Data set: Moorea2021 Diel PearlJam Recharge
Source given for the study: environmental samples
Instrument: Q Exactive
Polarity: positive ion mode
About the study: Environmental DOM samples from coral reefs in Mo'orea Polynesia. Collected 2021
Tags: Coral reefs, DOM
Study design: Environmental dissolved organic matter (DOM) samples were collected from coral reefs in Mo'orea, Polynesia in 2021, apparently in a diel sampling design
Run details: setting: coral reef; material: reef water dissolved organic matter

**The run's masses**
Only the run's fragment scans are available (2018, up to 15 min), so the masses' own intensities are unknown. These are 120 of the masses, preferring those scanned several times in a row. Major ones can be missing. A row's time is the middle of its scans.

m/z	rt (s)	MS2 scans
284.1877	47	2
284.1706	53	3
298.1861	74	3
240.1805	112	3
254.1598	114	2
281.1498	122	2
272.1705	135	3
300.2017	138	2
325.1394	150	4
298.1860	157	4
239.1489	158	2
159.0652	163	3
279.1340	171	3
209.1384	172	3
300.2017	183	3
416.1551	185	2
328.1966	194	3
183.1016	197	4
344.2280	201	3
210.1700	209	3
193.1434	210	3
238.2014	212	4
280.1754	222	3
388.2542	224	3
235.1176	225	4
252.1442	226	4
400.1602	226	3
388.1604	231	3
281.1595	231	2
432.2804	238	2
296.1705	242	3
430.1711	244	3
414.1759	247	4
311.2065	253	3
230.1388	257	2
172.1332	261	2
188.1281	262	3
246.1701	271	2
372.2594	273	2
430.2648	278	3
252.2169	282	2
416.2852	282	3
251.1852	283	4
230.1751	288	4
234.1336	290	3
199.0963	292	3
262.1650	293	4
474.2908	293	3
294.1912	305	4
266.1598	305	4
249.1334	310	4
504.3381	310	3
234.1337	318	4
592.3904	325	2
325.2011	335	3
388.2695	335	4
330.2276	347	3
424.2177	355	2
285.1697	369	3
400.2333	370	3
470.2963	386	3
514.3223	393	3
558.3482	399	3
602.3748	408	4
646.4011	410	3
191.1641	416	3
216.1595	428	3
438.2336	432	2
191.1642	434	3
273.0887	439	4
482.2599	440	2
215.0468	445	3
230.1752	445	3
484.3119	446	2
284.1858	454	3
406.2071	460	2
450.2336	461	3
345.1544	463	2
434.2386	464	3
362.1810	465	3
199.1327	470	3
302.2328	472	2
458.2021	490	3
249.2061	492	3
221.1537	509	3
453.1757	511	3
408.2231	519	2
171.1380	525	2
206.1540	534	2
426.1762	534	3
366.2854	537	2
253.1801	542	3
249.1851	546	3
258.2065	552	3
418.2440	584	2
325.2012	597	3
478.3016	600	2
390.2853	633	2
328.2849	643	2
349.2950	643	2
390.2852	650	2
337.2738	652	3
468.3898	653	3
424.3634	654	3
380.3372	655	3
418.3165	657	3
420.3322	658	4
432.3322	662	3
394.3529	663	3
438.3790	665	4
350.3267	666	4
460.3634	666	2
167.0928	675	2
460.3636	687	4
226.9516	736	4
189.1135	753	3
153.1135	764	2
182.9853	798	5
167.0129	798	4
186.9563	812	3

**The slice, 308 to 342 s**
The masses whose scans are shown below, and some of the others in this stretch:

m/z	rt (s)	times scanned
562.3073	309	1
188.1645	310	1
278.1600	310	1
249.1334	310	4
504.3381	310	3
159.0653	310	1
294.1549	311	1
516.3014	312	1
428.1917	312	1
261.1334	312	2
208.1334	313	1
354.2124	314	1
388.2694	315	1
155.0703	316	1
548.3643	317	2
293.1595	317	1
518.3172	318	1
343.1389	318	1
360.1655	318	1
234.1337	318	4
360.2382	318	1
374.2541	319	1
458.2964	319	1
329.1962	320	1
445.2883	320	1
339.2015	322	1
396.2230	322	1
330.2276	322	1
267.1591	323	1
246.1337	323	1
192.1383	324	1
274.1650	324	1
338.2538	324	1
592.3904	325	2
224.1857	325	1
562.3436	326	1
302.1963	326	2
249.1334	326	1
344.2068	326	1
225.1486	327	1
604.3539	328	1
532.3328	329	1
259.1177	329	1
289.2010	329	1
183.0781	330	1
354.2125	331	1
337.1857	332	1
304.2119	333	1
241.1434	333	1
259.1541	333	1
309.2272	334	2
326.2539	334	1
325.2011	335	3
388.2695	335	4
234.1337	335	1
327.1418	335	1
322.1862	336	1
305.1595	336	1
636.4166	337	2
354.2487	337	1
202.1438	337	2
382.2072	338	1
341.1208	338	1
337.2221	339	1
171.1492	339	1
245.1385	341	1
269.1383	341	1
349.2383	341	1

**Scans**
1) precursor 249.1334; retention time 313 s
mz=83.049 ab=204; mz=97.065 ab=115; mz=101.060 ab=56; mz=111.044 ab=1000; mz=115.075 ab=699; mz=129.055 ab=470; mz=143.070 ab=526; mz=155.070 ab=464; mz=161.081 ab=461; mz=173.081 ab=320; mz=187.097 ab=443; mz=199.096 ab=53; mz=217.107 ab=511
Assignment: Composition C11H21O6+; not identified further. Estimated probability 1.00.

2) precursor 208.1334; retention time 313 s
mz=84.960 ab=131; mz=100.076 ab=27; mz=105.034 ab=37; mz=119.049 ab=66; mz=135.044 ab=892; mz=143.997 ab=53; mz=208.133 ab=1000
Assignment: Assigned product ions: 135.044 C8H7O2+, 119.049 C8H7O+, 105.034 C7H5O+. Composition C12H18NO2+; not identified further. Estimated probability 1.00. Likely class: Benzene and substituted derivatives.

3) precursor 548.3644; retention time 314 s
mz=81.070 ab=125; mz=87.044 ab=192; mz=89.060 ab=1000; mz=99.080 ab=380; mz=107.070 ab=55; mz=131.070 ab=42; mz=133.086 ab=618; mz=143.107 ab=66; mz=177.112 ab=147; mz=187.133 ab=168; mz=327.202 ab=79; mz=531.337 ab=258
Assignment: Assigned ions: 133.086 C6H13O3+, 89.060 C4H9O2+. Likely formula C24H50O12 ([M+NH4]+, ion C24H54NO12+). Estimated probability 0.99. Likely class: Organooxygen compounds.

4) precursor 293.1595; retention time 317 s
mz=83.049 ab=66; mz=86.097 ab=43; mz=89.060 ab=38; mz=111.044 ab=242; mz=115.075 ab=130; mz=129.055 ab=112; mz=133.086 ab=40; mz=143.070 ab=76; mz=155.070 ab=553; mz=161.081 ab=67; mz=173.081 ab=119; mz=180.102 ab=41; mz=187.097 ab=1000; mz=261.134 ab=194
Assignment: Likely formula C13H24O7 ([M+H]+, ion C13H25O7+). Estimated probability 0.99.

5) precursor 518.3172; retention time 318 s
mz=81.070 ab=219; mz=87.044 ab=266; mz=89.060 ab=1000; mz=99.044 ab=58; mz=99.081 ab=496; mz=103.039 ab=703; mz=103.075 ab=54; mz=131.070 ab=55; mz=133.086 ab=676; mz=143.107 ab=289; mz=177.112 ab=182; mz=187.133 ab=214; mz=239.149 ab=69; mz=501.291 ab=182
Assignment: Peaks explained: 133.086 C6H13O3+, 103.039 C4H7O3+, 99.081 C6H11O+, 89.060 C4H9O2+. Likely formula C22H44O12 ([M+NH4]+, ion C22H48NO12+). Estimated probability 0.99.

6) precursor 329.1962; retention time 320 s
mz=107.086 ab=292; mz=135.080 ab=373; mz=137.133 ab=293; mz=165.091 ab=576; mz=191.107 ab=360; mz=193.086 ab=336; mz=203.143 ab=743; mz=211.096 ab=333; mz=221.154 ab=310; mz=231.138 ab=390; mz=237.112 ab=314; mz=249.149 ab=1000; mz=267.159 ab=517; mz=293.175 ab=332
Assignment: Fragments: 267.159 C15H23O4+, 249.149 C15H21O3+, 231.138 C15H19O2+, 203.143 C14H19O+, 165.091 C10H13O2+, 135.080 C9H11O+. Likely formula C17H28O6 ([M+H]+, ion C17H29O6+). Estimated probability 0.97.

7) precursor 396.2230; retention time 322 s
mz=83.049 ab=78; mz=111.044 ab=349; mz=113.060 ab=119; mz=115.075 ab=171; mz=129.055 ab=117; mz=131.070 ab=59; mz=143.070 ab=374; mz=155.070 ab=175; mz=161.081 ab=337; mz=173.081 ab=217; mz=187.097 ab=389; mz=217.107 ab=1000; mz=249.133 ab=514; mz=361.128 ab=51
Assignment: Fragment formulas: 249.133 C11H21O6+, 217.107 C10H17O5+, 187.097 C9H15O4+. Likely formula C17H30O9 ([M+NH4]+, ion C17H34NO9+). Estimated probability 0.99.

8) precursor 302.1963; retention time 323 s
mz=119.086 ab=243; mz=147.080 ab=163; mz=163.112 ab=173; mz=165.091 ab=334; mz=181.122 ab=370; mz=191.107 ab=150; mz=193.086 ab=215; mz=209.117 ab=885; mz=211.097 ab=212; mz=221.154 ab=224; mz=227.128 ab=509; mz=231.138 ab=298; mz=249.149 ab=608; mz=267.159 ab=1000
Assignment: Assigned ions: 267.159 C15H23O4+, 209.117 C12H17O3+. Likely formula C15H24O5 ([M+NH4]+, ion C15H28NO5+). Estimated probability 0.98.

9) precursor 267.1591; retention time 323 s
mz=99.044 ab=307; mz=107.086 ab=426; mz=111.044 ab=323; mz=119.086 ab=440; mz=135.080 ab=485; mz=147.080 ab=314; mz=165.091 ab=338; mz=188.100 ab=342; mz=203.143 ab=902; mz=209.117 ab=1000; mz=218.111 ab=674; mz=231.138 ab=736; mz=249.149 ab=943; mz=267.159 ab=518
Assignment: Comes out with scan 8, and together they fit one molecule, C15H24O5, as [M+NH4]+ there and [M+H-H2O]+ here. The ion is then C15H23O4+.

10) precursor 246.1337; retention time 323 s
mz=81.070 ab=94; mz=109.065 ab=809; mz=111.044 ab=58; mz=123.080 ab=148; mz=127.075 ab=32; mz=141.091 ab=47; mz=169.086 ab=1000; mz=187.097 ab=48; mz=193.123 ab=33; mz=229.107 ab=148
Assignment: Assigned ions: 169.086 C9H13O3+, 123.080 C8H11O+, 109.065 C7H9O+. Composition C11H20NO5+; not identified further. Estimated probability 1.00.

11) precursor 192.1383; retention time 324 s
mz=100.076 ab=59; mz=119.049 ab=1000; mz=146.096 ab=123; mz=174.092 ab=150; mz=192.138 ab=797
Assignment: Fragment formulas: 146.096 C10H12N+, 119.049 C8H7O+, 100.076 C5H10NO+. Best structure, with high confidence: DEET, CCN(CC)C(=O)c1cccc(C)c1 (C12H17NO, [M+H]+). Estimated probability 0.93. Likely class: Benzene and substituted derivatives.
Candidates for C12H17NO [M+H]+, with the chance of each:
- DEET, CCN(CC)C(=O)c1cccc(C)c1 (0.93)
- something else (0.07)

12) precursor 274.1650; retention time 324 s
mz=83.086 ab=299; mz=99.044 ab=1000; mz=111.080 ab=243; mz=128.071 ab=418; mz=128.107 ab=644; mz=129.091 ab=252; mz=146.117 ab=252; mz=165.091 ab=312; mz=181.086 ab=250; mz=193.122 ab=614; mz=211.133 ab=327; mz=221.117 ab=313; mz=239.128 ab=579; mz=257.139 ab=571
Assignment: Fragments: 239.128 C13H19O4+, 193.122 C12H17O2+, 99.044 C5H7O2+. Composition C13H24NO5+; not identified further. Estimated probability 1.00.

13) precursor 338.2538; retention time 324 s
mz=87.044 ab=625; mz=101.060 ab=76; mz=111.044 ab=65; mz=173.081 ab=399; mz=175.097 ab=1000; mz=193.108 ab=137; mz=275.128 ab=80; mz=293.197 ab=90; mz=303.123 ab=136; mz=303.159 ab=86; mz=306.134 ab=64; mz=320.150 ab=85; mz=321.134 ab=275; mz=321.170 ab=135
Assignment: Fragments: 293.197 C14H29O6+, 193.108 C8H17O5+, 175.097 C8H15O4+, 173.081 C8H13O4+, 101.060 C5H9O2+, 87.044 C4H7O2+. Likely formula C16H32O6 ([M+NH4]+, ion C16H36NO6+). Estimated probability 0.90.

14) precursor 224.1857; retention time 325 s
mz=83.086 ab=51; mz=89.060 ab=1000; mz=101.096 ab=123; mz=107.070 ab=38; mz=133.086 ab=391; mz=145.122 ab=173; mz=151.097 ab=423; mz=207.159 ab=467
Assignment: Fragment formulas: 207.159 C10H23O4+, 89.060 C4H9O2+. Best structure, with high confidence: Triethylene glycol monobutyl ether, CCCCOCCOCCOCCO (C10H22O4, [M+NH4]+). Estimated probability 0.96. Likely class: Organooxygen compounds.
Candidates for C10H22O4 [M+NH4]+, with the chance of each:
- Triethylene glycol monobutyl ether, CCCCOCCOCCOCCO (0.96)
- something else (0.04)

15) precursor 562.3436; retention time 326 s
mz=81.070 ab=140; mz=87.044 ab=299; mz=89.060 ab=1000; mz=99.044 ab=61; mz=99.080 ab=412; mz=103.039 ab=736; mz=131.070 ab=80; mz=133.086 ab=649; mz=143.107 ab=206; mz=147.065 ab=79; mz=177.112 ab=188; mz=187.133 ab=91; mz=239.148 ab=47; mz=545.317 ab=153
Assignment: Fragments: 133.086 C6H13O3+, 103.039 C4H7O3+, 99.080 C6H11O+, 89.060 C4H9O2+. Likely formula C24H48O13 ([M+NH4]+, ion C24H52NO13+). Estimated probability 1.00.

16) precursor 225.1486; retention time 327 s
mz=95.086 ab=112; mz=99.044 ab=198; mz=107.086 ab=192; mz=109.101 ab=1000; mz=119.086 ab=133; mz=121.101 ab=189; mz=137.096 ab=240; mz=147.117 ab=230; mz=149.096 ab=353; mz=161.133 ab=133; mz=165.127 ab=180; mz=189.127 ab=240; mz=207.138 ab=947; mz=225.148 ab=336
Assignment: Likely formula C13H20O3 ([M+H]+, ion C13H21O3+). Estimated probability 0.89.

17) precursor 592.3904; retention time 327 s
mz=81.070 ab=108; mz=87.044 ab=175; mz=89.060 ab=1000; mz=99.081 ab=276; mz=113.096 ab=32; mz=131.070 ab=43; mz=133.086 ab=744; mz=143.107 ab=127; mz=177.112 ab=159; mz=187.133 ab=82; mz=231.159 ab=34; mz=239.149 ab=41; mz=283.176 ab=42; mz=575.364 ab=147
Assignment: Likely formula C26H54O13 ([M+NH4]+, ion C26H58NO13+). Estimated probability 0.99. Likely class: Organooxygen compounds.

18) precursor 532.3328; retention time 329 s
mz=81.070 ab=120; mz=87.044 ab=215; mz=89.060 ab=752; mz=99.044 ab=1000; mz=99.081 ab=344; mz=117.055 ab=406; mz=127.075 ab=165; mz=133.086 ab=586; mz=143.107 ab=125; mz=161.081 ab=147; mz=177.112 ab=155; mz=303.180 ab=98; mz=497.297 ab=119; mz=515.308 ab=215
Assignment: Fragment formulas: 133.086 C6H13O3+, 99.044 C5H7O2+, 89.060 C4H9O2+. Likely formula C23H46O12 ([M+NH4]+, ion C23H50NO12+). Estimated probability 0.99.

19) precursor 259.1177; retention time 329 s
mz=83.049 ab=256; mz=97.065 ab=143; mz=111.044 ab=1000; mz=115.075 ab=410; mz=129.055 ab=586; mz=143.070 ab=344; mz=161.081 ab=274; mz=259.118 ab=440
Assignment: Assigned ions: 161.081 C7H13O4+, 143.070 C7H11O3+, 129.055 C6H9O3+, 115.075 C6H11O2+, 111.044 C6H7O2+, 83.049 C5H7O+. Composition C12H19O6+; not identified further. Estimated probability 0.99.

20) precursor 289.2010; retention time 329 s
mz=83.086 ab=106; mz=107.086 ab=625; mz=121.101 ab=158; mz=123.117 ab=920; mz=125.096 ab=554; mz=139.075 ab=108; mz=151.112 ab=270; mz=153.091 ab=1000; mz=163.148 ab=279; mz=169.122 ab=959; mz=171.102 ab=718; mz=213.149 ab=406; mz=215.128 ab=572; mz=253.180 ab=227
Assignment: Assigned product ions: 169.122 C10H17O2+, 153.091 C9H13O2+, 123.117 C9H15+. Likely formula C15H28O5 ([M+H]+, ion C15H29O5+). Estimated probability 0.91.

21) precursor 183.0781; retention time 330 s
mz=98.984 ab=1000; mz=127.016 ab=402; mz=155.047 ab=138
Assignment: Peaks explained: 155.047 C4H12O4P+, 127.016 C2H8O4P+, 98.984 H4O4P+. Best structure, with high confidence: Triethyl phosphate, CCOP(=O)(OCC)OCC (C6H15O4P, [M+H]+). Estimated probability 0.98. Likely class: Organic phosphoric acids and derivatives.
Candidates for C6H15O4P [M+H]+, with the chance of each:
- Triethyl phosphate, CCOP(=O)(OCC)OCC (0.98)
- something else (0.02)

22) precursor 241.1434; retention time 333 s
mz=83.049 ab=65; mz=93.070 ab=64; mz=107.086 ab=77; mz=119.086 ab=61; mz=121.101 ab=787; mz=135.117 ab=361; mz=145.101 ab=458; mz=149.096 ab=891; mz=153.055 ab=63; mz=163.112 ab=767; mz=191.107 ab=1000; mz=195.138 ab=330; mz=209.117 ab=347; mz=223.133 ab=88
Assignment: Composition C13H21O4+; not identified further. Another ion of the same compound would help confirm this. Estimated probability 0.98.

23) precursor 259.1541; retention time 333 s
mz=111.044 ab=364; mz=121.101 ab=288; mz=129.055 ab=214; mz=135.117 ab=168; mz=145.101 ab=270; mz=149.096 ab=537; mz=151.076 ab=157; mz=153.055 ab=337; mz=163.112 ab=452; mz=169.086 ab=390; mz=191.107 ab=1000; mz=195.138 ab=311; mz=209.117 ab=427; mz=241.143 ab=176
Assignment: Fragments: 209.117 C12H17O3+, 191.107 C12H15O2+, 163.112 C11H15O+, 149.096 C10H13O+. Likely formula C13H22O5 ([M+H]+, ion C13H23O5+). Estimated probability 0.87.

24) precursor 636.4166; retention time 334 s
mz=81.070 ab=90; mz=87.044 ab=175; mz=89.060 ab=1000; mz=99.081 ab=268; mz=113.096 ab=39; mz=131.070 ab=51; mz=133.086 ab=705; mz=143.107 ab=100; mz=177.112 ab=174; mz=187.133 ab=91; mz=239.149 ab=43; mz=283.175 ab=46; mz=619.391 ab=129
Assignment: Assigned ions: 619.391 C28H59O14+, 177.112 C8H17O4+, 133.086 C6H13O3+, 99.081 C6H11O+, 89.060 C4H9O2+, 87.044 C4H7O2+. Likely formula C28H58O14 ([M+NH4]+, ion C28H62NO14+). Estimated probability 0.99.

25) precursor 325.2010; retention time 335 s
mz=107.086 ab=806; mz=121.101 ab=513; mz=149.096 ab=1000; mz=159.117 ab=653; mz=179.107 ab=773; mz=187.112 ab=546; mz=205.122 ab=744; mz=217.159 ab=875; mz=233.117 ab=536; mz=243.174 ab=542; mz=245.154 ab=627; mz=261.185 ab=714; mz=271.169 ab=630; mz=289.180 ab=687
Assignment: Assigned ions: 261.185 C17H25O2+, 217.159 C15H21O+, 205.122 C13H17O2+, 179.107 C11H15O2+, 149.096 C10H13O+, 107.086 C8H11+. Composition C18H29O5+; not identified further. Estimated probability 1.00.

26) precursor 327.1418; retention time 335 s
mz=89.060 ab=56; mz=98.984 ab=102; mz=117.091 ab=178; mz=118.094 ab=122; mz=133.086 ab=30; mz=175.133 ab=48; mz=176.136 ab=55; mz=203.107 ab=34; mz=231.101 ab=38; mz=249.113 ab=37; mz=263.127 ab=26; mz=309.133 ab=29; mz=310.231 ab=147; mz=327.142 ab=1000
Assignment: Likely formula C14H24O7 ([M+Na]+, ion C14H24NaO7+). Another ion of the same compound would help confirm this. Estimated probability 0.91.

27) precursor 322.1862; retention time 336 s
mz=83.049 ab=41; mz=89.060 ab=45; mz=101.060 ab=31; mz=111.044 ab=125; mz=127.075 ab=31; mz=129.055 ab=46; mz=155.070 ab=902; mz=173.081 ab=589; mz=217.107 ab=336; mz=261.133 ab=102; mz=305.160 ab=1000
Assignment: Appears at about the same time as scan 26, and together they fit one molecule, C14H24O7, as [M+Na]+ there and [M+NH4]+ here. Assigned ions: 305.160 C14H25O7+, 173.081 C8H13O4+, 155.070 C8H11O3+. Tentatively 1,4,7,10,13-pentaoxacyclononadecane-14,19-dione, O=C1CCCCC(=O)OCCOCCOCCOCCO1 (C14H24O7, [M+NH4]+). Estimated probability 0.53.
Candidates for C14H24O7 [M+NH4]+, with the chance of each:
- 1,4,7,10,13-pentaoxacyclononadecane-14,19-dione, O=C1CCCCC(=O)OCCOCCOCCOCCO1 (0.53)
- something else (0.47)

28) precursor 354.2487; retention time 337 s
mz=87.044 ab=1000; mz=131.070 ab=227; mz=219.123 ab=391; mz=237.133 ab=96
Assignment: Assigned ions: 237.133 C10H21O6+, 131.070 C6H11O3+, 87.044 C4H7O2+. Likely formula C16H32O7 ([M+NH4]+, ion C16H36NO7+). Estimated probability 0.99.

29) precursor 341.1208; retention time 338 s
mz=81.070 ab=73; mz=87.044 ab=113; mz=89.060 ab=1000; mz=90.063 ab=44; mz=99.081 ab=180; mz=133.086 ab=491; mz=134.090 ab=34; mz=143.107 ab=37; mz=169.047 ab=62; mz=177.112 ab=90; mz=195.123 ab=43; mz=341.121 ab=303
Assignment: Likely formula C14H22O8 ([M+Na]+, ion C14H22NaO8+). Estimated probability 0.97.

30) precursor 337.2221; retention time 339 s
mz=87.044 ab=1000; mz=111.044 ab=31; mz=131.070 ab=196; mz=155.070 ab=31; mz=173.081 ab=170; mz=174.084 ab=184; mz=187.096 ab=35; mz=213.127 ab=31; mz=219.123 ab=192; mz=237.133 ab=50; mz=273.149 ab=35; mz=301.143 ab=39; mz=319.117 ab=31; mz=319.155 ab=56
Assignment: Comes out with scan 28, and the two masses fit one molecule, C16H32O7, as [M+NH4]+ there and [M+H]+ here. That would make the ion C16H33O7+.

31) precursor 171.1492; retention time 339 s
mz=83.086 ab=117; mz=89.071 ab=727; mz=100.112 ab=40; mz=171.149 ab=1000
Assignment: Assigned product ions: 100.112 C6H14N+, 89.071 C3H9N2O+, 83.086 C6H11+. Likely formula C9H18N2O ([M+H]+, ion C9H19N2O+). Estimated probability 0.93.
Candidates for C9H18N2O [M+H]+, with the chance of each:
- 2-amino-N-cyclohexylpropanamide, CC(N)C(=O)NC1CCCCC1 (0.08)
- 2-(methylamino)-N-(1-methylcyclopentyl)acetamide, CNCC(=O)NC1(C)CCCC1 (0.04)
- 1-Cyclohexyl-3-ethylurea, CCNC(=O)NC1CCCCC1 (0.04)
- something else (0.84)

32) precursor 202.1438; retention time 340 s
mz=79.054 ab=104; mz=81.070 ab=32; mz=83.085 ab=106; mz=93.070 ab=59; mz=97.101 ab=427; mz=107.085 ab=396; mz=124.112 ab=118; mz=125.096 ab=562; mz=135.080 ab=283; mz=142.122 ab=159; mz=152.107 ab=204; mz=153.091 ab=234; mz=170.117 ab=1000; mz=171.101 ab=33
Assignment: Assigned ions: 170.117 C9H16NO2+, 125.096 C8H13O+, 97.101 C7H13+. Composition C10H20NO3+; not identified further. Estimated probability 1.00. Likely class: Fatty Acyls.

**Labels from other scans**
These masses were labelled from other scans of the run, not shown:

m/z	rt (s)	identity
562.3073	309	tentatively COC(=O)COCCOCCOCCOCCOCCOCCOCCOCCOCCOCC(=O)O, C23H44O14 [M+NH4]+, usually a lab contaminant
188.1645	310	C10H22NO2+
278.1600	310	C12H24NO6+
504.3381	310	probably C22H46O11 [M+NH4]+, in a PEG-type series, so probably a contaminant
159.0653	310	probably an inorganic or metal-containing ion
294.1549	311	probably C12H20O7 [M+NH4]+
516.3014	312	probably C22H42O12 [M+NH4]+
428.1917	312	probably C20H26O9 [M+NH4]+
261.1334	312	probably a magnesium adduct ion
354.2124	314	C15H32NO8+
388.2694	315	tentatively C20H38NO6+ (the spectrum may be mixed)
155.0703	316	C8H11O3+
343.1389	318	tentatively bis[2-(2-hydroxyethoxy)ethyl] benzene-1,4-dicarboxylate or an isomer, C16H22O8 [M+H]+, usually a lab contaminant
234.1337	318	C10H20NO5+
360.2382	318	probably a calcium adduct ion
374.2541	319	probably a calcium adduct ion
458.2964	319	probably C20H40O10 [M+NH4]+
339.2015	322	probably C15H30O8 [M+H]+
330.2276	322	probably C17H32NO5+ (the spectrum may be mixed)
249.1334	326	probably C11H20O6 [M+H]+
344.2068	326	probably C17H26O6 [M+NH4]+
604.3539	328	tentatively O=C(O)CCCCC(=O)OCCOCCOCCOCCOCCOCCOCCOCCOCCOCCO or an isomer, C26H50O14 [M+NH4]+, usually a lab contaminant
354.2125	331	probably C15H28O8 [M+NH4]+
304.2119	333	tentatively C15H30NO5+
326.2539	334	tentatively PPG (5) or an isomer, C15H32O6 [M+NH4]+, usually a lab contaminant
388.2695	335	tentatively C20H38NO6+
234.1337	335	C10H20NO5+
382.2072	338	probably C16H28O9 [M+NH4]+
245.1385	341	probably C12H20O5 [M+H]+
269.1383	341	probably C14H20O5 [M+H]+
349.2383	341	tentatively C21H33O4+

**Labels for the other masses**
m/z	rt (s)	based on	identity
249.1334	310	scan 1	C11H21O6+
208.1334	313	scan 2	C12H18NO2+
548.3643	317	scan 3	probably C24H50O12 [M+NH4]+, in a PEG-type series, so probably a contaminant
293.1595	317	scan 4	probably C13H24O7 [M+H]+
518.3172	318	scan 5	probably C22H44O12 [M+NH4]+, in a PEG-type series, so probably a contaminant
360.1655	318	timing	probably [M+NH4]+ of the molecule that gives 343.1389 (C16H22O8), usually a lab contaminant
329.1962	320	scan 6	probably C17H28O6 [M+H]+
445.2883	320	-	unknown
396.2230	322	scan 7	probably C17H30O9 [M+NH4]+
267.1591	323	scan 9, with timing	probably [M+H-H2O]+ of the molecule that gives 302.1963 (C15H24O5)
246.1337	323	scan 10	C11H20NO5+
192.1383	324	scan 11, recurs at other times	DEET, C12H17NO [M+H]+ (perhaps background, or a peak's tail)
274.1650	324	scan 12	C13H24NO5+
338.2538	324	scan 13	probably C16H32O6 [M+NH4]+
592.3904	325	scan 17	probably C26H54O13 [M+NH4]+, in a PEG-type series, so probably a contaminant
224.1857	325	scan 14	Triethylene glycol monobutyl ether, C10H22O4 [M+NH4]+, usually a lab contaminant
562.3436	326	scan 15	probably C24H48O13 [M+NH4]+, in a PEG-type series, so probably a contaminant
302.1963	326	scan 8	probably C15H24O5 [M+NH4]+
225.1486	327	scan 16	probably C13H20O3 [M+H]+
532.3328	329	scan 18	probably C23H46O12 [M+NH4]+
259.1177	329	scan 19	C12H19O6+
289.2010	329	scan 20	probably C15H28O5 [M+H]+
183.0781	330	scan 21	Triethyl phosphate, C6H15O4P [M+H]+, usually a lab contaminant
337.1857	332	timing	probably [M+H]+ of the molecule that gives 354.2125 (C15H28O8)
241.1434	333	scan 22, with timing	probably [M+H-H2O]+ of the molecule that gives 259.1541 (C13H22O5)
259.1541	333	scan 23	probably C13H22O5 [M+H]+
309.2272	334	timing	probably [M+H]+ of the molecule that gives 326.2539 (tentatively PPG (5) or an isomer), usually a lab contaminant
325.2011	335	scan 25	C18H29O5+
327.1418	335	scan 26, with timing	probably [M+Na]+ of the molecule that gives 322.1862 (C14H24O7), usually a lab contaminant
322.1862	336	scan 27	tentatively 1,4,7,10,13-pentaoxacyclononadecane-14,19-dione, C14H24O7 [M+NH4]+, usually a lab contaminant
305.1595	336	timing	probably [M+H]+ of the molecule that gives 322.1862 (C14H24O7), usually a lab contaminant
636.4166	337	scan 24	probably C28H58O14 [M+NH4]+, in a PEG-type series, so probably a contaminant
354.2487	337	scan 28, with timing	probably [M+NH4]+ of the molecule that gives 337.2221 (C16H32O7)
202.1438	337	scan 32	C10H20NO3+
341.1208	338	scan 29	probably C14H22O8 [M+Na]+
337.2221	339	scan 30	probably C16H32O7 [M+H]+
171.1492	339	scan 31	probably C9H18N2O [M+H]+

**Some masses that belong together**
- At 318 s, 2 masses probably come from one molecule, tentatively bis[2-(2-hydroxyethoxy)ethyl] benzene-1,4-dicarboxylate or an isomer (C16H22O8), usually a lab contaminant: 343.1389 [M+H]+ and 360.1655 [M+NH4]+.
- At 326 s, 2 masses probably come from one molecule, C15H24O5: 302.1963 [M+NH4]+ and 267.1591 [M+H-H2O]+.
- At 331 s, 2 masses probably come from one molecule, C15H28O8: 354.2125 [M+NH4]+ and 337.1857 [M+H]+.
- At 333 s, 2 masses probably come from one molecule, C13H22O5: 259.1541 [M+H]+ and 241.1434 [M+H-H2O]+.
- At 334 s, 2 masses probably come from one molecule, tentatively PPG (5) or an isomer (C15H32O6), usually a lab contaminant: 326.2539 [M+NH4]+ and 309.2272 [M+H]+.
- At 336 s, 3 masses probably come from one molecule, tentatively 1,4,7,10,13-pentaoxacyclononadecane-14,19-dione (C14H24O7), usually a lab contaminant: 322.1862 [M+NH4]+, 305.1595 [M+H]+ and 327.1418 [M+Na]+.
- At 339 s, 2 masses probably come from one molecule, C16H32O7: 337.2221 [M+H]+ and 354.2487 [M+NH4]+.